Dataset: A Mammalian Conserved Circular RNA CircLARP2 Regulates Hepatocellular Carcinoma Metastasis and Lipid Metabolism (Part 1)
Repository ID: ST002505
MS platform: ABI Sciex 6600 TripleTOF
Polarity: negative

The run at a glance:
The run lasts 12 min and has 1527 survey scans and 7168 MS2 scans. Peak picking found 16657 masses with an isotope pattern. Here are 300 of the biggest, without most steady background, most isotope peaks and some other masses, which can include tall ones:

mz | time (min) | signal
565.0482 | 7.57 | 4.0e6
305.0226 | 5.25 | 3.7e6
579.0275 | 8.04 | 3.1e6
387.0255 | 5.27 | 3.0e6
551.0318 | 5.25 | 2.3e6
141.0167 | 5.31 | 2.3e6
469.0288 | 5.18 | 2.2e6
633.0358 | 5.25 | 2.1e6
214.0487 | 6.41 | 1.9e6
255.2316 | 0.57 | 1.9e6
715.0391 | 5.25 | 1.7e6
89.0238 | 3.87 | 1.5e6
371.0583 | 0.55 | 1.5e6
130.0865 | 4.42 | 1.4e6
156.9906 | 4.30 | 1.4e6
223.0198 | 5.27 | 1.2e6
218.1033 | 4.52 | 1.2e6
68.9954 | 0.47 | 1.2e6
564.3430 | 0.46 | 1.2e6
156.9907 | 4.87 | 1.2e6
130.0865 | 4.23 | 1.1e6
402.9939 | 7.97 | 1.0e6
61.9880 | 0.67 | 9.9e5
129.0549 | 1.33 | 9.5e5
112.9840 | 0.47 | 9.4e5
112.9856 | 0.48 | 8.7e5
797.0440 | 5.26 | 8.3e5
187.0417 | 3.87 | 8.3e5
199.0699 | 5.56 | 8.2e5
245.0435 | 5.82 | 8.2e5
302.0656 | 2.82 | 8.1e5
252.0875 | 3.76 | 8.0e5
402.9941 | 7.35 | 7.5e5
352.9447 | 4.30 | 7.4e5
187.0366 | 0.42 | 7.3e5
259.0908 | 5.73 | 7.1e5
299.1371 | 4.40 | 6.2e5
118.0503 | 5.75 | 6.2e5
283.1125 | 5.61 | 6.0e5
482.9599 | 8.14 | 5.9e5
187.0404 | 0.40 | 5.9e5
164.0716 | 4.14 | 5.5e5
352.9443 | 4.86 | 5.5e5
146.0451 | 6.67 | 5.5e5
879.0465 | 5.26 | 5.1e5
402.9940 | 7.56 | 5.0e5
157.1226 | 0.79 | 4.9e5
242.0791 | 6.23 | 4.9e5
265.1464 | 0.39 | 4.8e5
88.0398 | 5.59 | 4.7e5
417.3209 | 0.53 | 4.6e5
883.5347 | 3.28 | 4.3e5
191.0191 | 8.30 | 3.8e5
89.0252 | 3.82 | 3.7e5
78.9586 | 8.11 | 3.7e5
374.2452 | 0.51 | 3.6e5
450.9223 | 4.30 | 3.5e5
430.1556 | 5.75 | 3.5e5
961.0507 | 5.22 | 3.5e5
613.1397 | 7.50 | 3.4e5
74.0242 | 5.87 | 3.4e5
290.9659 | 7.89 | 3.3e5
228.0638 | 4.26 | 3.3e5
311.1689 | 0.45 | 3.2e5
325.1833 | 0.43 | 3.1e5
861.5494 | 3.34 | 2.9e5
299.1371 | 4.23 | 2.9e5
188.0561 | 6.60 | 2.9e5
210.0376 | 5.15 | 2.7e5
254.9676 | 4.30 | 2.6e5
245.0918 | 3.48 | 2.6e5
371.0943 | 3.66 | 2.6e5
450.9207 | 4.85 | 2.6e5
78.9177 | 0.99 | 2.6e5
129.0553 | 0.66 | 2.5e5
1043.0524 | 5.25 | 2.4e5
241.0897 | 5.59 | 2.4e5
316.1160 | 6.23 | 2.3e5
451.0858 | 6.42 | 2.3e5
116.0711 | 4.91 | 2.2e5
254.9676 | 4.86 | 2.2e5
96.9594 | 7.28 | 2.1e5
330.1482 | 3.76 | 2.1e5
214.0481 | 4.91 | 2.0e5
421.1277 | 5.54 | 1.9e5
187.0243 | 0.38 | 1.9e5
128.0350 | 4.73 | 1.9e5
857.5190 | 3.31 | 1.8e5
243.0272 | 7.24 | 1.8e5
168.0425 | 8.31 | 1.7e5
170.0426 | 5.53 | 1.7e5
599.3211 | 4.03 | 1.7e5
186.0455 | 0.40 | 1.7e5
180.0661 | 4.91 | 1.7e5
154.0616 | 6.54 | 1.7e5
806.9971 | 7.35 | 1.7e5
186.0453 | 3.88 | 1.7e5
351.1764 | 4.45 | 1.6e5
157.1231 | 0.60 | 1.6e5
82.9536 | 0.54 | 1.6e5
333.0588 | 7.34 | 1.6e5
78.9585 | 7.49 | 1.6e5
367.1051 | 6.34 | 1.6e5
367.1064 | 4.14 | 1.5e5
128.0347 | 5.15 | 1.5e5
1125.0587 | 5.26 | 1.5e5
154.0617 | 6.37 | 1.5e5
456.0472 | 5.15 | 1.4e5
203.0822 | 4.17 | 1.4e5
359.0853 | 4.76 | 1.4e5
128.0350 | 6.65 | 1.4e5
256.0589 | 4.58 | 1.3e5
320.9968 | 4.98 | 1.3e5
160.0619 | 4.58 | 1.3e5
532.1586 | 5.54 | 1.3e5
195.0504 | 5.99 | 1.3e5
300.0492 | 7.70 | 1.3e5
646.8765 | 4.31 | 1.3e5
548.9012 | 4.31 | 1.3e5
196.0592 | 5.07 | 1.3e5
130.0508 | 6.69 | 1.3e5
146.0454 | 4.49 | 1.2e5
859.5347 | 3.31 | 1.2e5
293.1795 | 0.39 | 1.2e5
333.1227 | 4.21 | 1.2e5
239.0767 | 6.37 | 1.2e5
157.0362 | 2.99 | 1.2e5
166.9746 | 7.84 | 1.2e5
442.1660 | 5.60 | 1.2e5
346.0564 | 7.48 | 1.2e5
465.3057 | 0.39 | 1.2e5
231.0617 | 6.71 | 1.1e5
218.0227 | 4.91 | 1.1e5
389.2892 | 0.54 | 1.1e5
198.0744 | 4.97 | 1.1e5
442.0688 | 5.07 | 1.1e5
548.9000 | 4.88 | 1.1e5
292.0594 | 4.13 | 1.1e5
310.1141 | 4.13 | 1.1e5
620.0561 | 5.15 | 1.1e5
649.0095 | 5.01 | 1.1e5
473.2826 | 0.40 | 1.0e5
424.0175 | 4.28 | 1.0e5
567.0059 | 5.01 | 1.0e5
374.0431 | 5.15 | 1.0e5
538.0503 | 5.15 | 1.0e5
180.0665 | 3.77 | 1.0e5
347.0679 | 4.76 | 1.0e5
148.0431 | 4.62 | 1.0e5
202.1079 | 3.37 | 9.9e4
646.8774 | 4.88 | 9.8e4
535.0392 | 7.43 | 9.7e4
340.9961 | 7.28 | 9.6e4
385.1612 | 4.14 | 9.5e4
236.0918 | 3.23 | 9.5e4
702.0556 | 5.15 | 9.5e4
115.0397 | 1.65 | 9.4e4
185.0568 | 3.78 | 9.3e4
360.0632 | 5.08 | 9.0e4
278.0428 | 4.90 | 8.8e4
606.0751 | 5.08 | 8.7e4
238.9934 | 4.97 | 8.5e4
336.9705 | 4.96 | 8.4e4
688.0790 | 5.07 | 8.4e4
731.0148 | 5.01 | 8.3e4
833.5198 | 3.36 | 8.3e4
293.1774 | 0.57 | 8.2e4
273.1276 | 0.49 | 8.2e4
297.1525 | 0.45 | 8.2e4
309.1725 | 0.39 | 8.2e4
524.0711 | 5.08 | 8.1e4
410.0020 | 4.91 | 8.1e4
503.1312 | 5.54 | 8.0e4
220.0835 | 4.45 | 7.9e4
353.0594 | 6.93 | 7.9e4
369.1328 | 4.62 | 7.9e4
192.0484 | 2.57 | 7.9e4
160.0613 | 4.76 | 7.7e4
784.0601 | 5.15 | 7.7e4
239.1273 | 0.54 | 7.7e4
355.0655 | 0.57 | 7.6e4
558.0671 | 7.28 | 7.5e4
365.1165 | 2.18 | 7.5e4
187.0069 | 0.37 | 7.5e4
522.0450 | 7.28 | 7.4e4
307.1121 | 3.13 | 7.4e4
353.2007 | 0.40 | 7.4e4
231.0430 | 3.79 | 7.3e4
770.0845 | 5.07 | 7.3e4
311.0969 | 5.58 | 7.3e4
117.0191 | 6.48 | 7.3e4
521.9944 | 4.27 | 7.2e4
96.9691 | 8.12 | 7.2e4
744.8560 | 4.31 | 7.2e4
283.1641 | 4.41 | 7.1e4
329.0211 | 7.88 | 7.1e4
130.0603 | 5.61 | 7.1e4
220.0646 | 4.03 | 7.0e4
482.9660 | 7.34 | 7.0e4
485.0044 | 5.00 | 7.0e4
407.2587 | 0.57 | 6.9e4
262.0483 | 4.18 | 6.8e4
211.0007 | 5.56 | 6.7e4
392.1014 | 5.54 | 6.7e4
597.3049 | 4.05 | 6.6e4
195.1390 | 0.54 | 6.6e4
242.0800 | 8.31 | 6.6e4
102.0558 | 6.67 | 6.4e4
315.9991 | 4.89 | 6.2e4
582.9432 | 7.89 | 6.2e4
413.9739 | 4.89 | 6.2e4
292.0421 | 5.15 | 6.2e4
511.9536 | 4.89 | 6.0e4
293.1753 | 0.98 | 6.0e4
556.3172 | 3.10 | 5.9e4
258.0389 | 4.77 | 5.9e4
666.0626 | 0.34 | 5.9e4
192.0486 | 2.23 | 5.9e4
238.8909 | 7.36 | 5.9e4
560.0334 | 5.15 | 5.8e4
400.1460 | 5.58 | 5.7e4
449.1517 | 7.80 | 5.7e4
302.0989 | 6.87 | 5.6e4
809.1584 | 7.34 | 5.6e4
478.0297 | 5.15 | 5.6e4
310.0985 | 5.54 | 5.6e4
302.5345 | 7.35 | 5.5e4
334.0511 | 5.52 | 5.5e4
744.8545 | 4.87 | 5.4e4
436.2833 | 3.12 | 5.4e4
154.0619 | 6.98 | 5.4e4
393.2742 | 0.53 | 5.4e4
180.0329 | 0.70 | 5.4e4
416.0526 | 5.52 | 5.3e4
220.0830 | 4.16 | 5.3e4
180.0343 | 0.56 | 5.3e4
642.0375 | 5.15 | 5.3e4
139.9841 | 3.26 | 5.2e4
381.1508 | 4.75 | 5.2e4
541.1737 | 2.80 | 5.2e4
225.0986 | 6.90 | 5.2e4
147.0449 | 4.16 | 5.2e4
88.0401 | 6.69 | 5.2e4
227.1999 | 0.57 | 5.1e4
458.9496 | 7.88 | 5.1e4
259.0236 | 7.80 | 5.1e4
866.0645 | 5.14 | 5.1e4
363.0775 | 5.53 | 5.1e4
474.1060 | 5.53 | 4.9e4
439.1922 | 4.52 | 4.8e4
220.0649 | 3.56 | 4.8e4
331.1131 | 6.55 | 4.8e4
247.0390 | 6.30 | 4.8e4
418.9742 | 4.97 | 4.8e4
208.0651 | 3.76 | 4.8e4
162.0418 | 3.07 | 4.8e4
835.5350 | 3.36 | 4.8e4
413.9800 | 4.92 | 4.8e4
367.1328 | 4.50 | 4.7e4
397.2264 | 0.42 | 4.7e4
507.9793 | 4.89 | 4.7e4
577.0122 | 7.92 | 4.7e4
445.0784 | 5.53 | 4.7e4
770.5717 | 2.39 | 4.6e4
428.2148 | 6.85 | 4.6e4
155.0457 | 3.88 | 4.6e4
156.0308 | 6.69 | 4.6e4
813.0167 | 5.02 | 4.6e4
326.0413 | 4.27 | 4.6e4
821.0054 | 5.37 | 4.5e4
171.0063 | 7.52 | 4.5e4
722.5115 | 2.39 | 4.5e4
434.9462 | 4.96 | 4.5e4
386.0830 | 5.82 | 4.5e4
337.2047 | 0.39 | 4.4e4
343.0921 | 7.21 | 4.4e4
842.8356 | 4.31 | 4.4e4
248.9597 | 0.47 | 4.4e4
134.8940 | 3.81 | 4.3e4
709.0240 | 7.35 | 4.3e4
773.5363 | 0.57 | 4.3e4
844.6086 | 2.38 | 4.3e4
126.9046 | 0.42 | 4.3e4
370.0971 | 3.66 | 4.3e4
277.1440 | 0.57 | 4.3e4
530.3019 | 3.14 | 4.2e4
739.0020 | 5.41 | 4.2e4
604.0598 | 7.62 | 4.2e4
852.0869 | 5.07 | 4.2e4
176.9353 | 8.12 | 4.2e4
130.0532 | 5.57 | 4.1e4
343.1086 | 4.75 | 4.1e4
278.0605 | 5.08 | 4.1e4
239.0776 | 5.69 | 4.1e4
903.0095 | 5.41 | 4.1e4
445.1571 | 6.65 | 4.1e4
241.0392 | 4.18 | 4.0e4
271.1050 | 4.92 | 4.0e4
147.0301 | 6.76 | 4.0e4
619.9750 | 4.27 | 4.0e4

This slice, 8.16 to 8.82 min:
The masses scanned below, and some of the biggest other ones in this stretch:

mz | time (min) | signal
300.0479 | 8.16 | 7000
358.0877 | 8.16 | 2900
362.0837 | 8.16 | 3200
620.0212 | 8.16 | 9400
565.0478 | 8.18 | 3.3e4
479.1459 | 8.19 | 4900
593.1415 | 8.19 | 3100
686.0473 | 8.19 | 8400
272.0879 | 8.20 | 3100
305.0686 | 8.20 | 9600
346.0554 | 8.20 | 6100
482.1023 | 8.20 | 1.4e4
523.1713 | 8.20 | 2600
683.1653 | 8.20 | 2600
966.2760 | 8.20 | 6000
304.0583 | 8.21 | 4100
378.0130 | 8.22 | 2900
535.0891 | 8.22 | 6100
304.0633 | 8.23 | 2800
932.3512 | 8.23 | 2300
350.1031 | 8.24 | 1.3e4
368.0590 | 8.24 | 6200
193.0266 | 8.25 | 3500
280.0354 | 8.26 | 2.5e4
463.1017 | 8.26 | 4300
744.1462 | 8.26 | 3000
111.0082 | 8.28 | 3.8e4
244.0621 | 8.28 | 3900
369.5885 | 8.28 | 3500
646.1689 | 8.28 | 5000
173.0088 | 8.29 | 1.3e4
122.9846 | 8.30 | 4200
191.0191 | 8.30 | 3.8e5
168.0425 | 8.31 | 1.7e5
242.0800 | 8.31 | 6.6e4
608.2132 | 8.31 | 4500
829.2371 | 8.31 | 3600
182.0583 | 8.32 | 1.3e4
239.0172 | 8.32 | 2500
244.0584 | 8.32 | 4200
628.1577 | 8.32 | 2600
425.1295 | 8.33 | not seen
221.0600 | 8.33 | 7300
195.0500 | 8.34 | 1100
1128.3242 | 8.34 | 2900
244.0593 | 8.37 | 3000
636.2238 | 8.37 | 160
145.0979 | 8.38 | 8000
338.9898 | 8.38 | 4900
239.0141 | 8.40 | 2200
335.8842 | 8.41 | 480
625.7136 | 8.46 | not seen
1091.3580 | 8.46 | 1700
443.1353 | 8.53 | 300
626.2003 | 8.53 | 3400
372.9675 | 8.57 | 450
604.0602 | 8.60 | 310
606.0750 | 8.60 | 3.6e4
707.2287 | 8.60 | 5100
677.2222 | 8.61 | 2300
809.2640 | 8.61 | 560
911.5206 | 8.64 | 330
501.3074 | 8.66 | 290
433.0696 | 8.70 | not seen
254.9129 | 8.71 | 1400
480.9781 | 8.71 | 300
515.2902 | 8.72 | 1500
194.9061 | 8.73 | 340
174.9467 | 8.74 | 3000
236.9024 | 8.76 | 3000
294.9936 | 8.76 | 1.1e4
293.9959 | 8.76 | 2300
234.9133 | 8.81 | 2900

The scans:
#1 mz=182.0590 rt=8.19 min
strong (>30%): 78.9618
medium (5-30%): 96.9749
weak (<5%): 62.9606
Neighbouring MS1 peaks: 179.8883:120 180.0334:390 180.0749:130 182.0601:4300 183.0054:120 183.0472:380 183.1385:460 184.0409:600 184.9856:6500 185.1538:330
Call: The ion is C5H13NO4P-. Another ion of the same compound would help confirm this. Much of the strong signal is not assigned to this ion.

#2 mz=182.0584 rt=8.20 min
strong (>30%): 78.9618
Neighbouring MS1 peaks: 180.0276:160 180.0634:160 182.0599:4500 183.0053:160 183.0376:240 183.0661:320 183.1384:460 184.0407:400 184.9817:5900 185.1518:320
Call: The ion is C5H13NO4P-. Another ion of the same compound would help confirm this. Much of the strong signal is not assigned to this ion.

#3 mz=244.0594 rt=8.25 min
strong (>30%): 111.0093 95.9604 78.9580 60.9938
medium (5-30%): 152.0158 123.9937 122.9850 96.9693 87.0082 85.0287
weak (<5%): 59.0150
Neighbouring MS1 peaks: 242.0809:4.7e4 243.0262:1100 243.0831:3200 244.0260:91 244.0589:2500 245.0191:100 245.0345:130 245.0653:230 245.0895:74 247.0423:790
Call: Ion formula probably C6H15NO7P-. Another ion of the same compound would help confirm this.
Assigned peaks: m/z 59.0150 C2H3O2- | m/z 60.9938 CHO3- | m/z 78.9580 O3P- | m/z 85.0287 C4H5O2- | m/z 87.0082 C3H3O3- | m/z 96.9693 H2O4P- | m/z 111.0093 C5H3O3- | m/z 122.9850 C2H4O4P-

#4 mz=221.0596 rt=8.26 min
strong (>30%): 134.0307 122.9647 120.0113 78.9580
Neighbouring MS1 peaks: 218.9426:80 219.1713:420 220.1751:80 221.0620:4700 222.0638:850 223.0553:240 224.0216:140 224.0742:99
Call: The ion is C7H13N2O4S-. This scan alone may not settle the call. Much of the strong signal is not assigned to this ion.

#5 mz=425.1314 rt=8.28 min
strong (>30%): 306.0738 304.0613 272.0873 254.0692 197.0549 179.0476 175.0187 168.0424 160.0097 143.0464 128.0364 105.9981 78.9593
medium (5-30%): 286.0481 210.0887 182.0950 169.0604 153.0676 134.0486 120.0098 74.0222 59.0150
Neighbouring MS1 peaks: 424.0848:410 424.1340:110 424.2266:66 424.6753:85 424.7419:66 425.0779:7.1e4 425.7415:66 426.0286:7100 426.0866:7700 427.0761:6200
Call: Low-mass fragments fit 59.0150 C2H3O2-. Ranked ion formulas (unconfirmed): C17H21N4O9- 0.26. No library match.

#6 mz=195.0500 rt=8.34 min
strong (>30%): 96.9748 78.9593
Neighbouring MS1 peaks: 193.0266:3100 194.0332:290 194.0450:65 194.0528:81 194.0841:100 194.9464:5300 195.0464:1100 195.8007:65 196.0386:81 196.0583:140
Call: Ion formula probably C6H11O7-. This scan alone may not settle the call. Much of the strong signal is not assigned to this ion.

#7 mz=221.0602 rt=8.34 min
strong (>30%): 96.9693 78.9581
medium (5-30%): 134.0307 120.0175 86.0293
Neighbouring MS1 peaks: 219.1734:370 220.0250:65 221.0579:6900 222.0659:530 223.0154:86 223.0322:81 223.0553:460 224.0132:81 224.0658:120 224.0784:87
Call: The ion is C7H13N2O4S-. This scan alone may not settle the call. Much of the strong signal is not assigned to this ion.

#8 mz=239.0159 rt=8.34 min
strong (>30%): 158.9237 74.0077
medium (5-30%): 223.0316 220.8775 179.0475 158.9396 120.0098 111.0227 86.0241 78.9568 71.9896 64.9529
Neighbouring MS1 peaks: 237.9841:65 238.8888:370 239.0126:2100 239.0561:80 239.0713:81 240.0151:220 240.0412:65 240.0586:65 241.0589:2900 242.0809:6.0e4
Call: Likely Cystine, NC(CSSCC(N)C(=O)O)C(=O)O (C6H12N2O4S2, [M-H]-).
Assigned peaks: m/z 64.9529 HS2- | m/z 74.0077 C2H4NS- | m/z 86.0241 C3H4NO2-
Possible structures for C6H12N2O4S2 [M-H]- (probability): Cystine, NC(CSSCC(N)C(=O)O)C(=O)O (0.79) | NC(CSSCC(N)C(=O)O)OC=O (0.03) | none of these (0.18)

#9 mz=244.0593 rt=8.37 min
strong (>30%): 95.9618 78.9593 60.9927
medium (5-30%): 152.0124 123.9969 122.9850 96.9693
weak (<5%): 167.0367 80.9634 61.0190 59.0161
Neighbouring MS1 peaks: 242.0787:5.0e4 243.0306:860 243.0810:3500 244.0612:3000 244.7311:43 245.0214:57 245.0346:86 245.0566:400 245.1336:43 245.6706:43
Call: Ion formula probably C6H15NO7P-. Another ion of the same compound would help confirm this.
Assigned peaks: m/z 60.9927 CHO3- | m/z 78.9593 O3P- | m/z 96.9693 H2O4P- | m/z 122.9850 C2H4O4P- | m/z 152.0124 C3H7NO4P- (loss of C3H8O3)

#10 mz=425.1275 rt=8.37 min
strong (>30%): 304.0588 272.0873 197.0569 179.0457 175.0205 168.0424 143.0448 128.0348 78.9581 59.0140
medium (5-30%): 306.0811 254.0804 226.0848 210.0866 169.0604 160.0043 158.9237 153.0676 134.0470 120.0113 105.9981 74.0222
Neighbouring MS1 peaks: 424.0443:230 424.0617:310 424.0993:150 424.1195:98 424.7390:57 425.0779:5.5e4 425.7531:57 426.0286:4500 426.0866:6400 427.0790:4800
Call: Low-mass fragments fit 143.0448 C5H7N2O3-, 59.0140 C2H3O2-. No confident formula. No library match.

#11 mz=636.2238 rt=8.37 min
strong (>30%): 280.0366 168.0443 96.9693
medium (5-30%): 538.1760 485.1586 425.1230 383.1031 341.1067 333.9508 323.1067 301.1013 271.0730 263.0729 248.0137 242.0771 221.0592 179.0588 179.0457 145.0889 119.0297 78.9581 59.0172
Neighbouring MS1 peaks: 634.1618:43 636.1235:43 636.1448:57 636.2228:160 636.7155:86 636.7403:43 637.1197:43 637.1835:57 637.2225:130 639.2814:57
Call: Ranked ion formulas (unconfirmed): C35H34ClF3N3O3- 0.37. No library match. The spectrum may be mixed.

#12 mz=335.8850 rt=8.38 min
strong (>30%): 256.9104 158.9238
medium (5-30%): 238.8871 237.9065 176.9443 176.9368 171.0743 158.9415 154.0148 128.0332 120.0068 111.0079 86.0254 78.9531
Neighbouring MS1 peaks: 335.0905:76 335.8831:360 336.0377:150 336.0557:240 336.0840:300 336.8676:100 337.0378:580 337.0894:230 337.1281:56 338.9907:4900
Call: Likely inorganic or metal-containing ion. The spectrum may be mixed.

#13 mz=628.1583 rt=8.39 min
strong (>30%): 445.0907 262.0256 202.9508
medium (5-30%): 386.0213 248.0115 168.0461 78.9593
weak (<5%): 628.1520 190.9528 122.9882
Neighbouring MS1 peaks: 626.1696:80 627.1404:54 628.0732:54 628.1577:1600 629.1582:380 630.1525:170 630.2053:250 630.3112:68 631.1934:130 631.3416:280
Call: Ranked ion formulas (unconfirmed): C23H36NO15P2- 0.41. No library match.

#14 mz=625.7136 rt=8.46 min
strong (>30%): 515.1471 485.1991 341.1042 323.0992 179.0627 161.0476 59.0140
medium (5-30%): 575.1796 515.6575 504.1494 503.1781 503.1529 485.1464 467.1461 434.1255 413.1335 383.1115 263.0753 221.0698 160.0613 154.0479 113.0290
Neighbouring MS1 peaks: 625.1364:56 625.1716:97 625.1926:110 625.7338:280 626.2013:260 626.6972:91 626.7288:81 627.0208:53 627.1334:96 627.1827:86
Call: Low-mass fragments fit 59.0140 C2H3O2-. No confident formula. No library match.

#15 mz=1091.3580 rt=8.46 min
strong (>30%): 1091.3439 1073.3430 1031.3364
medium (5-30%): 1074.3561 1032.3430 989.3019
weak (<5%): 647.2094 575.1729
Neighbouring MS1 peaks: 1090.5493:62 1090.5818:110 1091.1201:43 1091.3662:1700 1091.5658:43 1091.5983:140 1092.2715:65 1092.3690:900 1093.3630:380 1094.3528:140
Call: Losses from the precursor: H2O to 1073.3430, C2H4O2 to 1031.3364. No confident formula. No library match.

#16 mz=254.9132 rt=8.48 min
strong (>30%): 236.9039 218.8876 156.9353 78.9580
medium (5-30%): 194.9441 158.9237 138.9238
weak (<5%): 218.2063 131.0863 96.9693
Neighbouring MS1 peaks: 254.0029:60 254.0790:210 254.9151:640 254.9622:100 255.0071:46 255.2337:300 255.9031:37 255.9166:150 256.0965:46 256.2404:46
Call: Likely inorganic or metal-containing ion.

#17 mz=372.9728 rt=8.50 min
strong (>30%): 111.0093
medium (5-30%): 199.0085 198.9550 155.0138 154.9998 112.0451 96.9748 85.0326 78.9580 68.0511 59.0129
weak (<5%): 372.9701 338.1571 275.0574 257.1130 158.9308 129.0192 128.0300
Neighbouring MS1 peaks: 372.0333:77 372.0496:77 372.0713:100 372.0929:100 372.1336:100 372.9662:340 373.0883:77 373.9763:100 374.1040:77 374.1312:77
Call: Low-mass fragments fit 111.0093 C5H3O3-, 68.0511 C4H6N-, 59.0129 C2H3O2-. Ranked ion formulas (unconfirmed): C13H10ClN2O5S2- 0.11. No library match.

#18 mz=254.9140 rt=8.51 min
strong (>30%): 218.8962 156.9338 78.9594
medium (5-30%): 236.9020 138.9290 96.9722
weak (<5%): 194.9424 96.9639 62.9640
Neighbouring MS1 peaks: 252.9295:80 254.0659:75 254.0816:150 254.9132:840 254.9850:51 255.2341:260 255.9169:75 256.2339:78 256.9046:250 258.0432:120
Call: Likely inorganic or metal-containing ion.

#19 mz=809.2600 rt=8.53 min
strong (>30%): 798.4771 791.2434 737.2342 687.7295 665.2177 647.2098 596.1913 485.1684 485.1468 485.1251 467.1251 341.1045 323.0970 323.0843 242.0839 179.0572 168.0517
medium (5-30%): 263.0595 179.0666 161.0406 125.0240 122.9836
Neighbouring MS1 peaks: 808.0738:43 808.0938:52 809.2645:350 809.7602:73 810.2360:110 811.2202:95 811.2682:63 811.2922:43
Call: Losses from the precursor: H2O to 791.2434, C6H10O5 to 647.2098. No confident formula. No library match.

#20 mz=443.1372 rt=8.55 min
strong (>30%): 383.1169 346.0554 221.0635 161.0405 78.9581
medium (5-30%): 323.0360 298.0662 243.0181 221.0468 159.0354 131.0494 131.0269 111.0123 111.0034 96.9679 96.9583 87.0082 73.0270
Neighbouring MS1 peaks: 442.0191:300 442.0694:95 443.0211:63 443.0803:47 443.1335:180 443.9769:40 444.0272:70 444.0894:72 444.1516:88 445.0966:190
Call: Ion formula probably C16H27O14-. Another ion of the same compound would help confirm this. Much of the strong signal is not assigned to this ion. The spectrum may be mixed.

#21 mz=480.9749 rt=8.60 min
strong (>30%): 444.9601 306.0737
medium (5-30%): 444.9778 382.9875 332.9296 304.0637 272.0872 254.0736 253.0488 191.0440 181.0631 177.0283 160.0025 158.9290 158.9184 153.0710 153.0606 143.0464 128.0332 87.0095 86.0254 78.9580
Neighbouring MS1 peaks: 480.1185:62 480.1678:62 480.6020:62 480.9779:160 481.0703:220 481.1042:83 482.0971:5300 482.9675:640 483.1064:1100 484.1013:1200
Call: Low-mass fragments fit 87.0095 C3H3O3-, 86.0254 C3H4NO2-. No confident formula. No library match. The spectrum may be mixed.

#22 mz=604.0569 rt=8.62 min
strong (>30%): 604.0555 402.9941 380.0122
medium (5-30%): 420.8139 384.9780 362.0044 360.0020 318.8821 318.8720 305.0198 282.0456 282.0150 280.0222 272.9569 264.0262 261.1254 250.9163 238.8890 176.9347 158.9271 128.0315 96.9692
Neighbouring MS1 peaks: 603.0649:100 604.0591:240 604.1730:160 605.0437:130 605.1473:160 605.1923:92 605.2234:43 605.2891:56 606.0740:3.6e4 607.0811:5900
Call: Ion formula probably C17H24N3O17P2-. The spectrum may be mixed.
Assigned peaks: m/z 96.9692 H2O4P- | m/z 604.0555 precursor
Possible structures for C17H25N3O17P2 [M-H]- (probability): CC(=O)NC1C(=O)C(O)C(CO)OC1OP(=O)(O)OP(=O)(O)OCC1OC(n2ccc(=O)[nH]c2=O)C(O)C1O (0.21) | CC(=O)NC1C(OP(=O)(O)OP(=O)(O)OCC2OC(n3ccc(=O)[nH]c3=O)C(O)C2O)OC(C=O)C(O)C1O (0.10) | none of these (0.69)

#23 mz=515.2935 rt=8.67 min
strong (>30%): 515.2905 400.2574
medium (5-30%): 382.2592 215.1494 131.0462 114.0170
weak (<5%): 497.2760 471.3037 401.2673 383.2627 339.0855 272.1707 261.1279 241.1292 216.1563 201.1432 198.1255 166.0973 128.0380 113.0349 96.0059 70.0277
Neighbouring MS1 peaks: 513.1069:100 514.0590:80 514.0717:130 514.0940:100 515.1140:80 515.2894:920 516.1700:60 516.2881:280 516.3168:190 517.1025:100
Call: Ion C21H39N8O7-, likely [M-H]- of C21H40N8O7; structure open. This scan alone may not settle the call.
Assigned peaks: m/z 131.0462 C4H7N2O3- | m/z 400.2574 C18H34N5O5- | m/z 471.3037 C20H39N8O5- (loss of CO2) | m/z 515.2905 precursor

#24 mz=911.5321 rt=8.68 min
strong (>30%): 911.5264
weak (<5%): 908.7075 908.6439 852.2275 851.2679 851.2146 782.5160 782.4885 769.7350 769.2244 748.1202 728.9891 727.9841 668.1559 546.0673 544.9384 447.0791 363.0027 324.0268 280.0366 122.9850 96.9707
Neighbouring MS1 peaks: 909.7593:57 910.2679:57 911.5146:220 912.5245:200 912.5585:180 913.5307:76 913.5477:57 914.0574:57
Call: Losses from the precursor: C5H7NO3 to 782.4885. No confident formula. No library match.

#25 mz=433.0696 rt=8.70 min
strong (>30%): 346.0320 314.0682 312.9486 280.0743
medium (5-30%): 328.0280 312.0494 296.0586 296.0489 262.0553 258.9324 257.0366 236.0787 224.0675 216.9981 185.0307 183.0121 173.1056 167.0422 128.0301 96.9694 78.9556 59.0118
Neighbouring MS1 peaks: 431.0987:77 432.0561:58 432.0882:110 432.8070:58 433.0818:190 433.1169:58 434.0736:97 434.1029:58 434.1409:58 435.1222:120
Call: Losses from the precursor: C6H8O6 to 257.0366. No confident formula. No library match.

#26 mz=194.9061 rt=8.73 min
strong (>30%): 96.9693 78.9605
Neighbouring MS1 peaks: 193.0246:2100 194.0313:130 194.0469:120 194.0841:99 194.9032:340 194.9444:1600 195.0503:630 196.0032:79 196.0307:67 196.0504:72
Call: Likely inorganic or metal-containing ion. The spectrum may be mixed.

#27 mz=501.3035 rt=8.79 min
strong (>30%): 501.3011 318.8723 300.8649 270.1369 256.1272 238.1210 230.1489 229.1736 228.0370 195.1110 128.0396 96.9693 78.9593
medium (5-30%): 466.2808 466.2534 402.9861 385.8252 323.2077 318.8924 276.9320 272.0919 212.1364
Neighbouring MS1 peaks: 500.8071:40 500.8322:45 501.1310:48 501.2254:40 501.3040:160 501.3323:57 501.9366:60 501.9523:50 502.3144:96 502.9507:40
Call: No confident formula. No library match. The spectrum may be mixed.

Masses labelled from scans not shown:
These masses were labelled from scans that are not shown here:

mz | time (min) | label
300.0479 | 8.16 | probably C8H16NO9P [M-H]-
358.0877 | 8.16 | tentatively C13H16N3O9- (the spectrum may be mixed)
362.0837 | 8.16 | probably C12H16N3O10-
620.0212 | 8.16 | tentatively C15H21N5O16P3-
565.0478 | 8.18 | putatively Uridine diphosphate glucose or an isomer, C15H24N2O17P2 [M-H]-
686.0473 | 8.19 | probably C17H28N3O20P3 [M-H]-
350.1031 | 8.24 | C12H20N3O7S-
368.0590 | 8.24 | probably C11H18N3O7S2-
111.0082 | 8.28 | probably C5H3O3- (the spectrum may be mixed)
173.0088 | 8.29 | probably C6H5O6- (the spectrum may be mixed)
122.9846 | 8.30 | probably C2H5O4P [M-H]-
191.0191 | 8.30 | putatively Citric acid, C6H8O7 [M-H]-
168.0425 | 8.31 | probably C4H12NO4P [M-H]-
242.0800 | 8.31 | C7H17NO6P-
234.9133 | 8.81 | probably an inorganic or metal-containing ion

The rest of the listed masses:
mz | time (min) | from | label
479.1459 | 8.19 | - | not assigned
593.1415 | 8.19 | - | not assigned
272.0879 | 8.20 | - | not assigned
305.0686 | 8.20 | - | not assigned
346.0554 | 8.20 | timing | probably [M+HCOO]- of the molecule that gives 300.0479 (C8H16NO9P)
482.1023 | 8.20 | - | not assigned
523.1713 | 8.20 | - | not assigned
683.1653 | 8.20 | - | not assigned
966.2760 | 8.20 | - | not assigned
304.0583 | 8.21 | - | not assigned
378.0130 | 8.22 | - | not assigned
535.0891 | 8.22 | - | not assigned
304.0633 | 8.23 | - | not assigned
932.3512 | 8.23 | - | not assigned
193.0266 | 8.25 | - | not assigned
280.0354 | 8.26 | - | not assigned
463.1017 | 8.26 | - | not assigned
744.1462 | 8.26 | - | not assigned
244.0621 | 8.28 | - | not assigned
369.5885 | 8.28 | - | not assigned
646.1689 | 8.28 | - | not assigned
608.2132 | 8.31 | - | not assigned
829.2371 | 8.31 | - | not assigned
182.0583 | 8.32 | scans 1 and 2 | probably C5H13NO4P- (the spectrum may be mixed)
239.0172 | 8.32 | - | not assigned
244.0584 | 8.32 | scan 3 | tentatively C6H15NO7P-
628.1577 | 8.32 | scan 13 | not assigned
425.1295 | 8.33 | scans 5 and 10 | not assigned
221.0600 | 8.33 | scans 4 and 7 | probably C7H13N2O4S- (the spectrum may be mixed)
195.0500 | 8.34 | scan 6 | tentatively C6H11O7- (the spectrum may be mixed)
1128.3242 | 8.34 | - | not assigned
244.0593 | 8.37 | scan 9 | tentatively C6H15NO7P-
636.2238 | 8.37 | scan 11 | not assigned
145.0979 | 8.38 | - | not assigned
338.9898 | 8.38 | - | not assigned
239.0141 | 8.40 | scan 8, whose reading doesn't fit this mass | not assigned
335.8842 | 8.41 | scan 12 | probably an inorganic or metal-containing ion
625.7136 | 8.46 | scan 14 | not assigned
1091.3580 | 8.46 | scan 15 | not assigned
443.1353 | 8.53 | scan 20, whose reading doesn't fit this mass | not assigned
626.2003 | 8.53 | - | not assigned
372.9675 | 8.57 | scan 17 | not assigned
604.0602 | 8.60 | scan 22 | tentatively C17H24N3O17P2- (the spectrum may be mixed)
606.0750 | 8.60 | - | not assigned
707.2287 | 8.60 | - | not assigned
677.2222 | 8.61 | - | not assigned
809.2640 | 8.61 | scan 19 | not assigned
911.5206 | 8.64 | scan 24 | not assigned
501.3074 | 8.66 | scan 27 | not assigned
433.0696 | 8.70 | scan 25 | not assigned
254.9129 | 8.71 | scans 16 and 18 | probably an inorganic or metal-containing ion
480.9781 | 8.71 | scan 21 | not assigned
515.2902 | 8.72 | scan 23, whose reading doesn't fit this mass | not assigned
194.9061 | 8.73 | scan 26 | probably an inorganic or metal-containing ion
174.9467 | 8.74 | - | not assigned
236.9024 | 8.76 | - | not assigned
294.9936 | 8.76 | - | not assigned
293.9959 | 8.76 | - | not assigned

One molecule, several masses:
- At 8.16 min, 2 masses probably come from one molecule, C8H16NO9P: 300.0479 [M-H]- and 346.0554 [M+HCOO]-.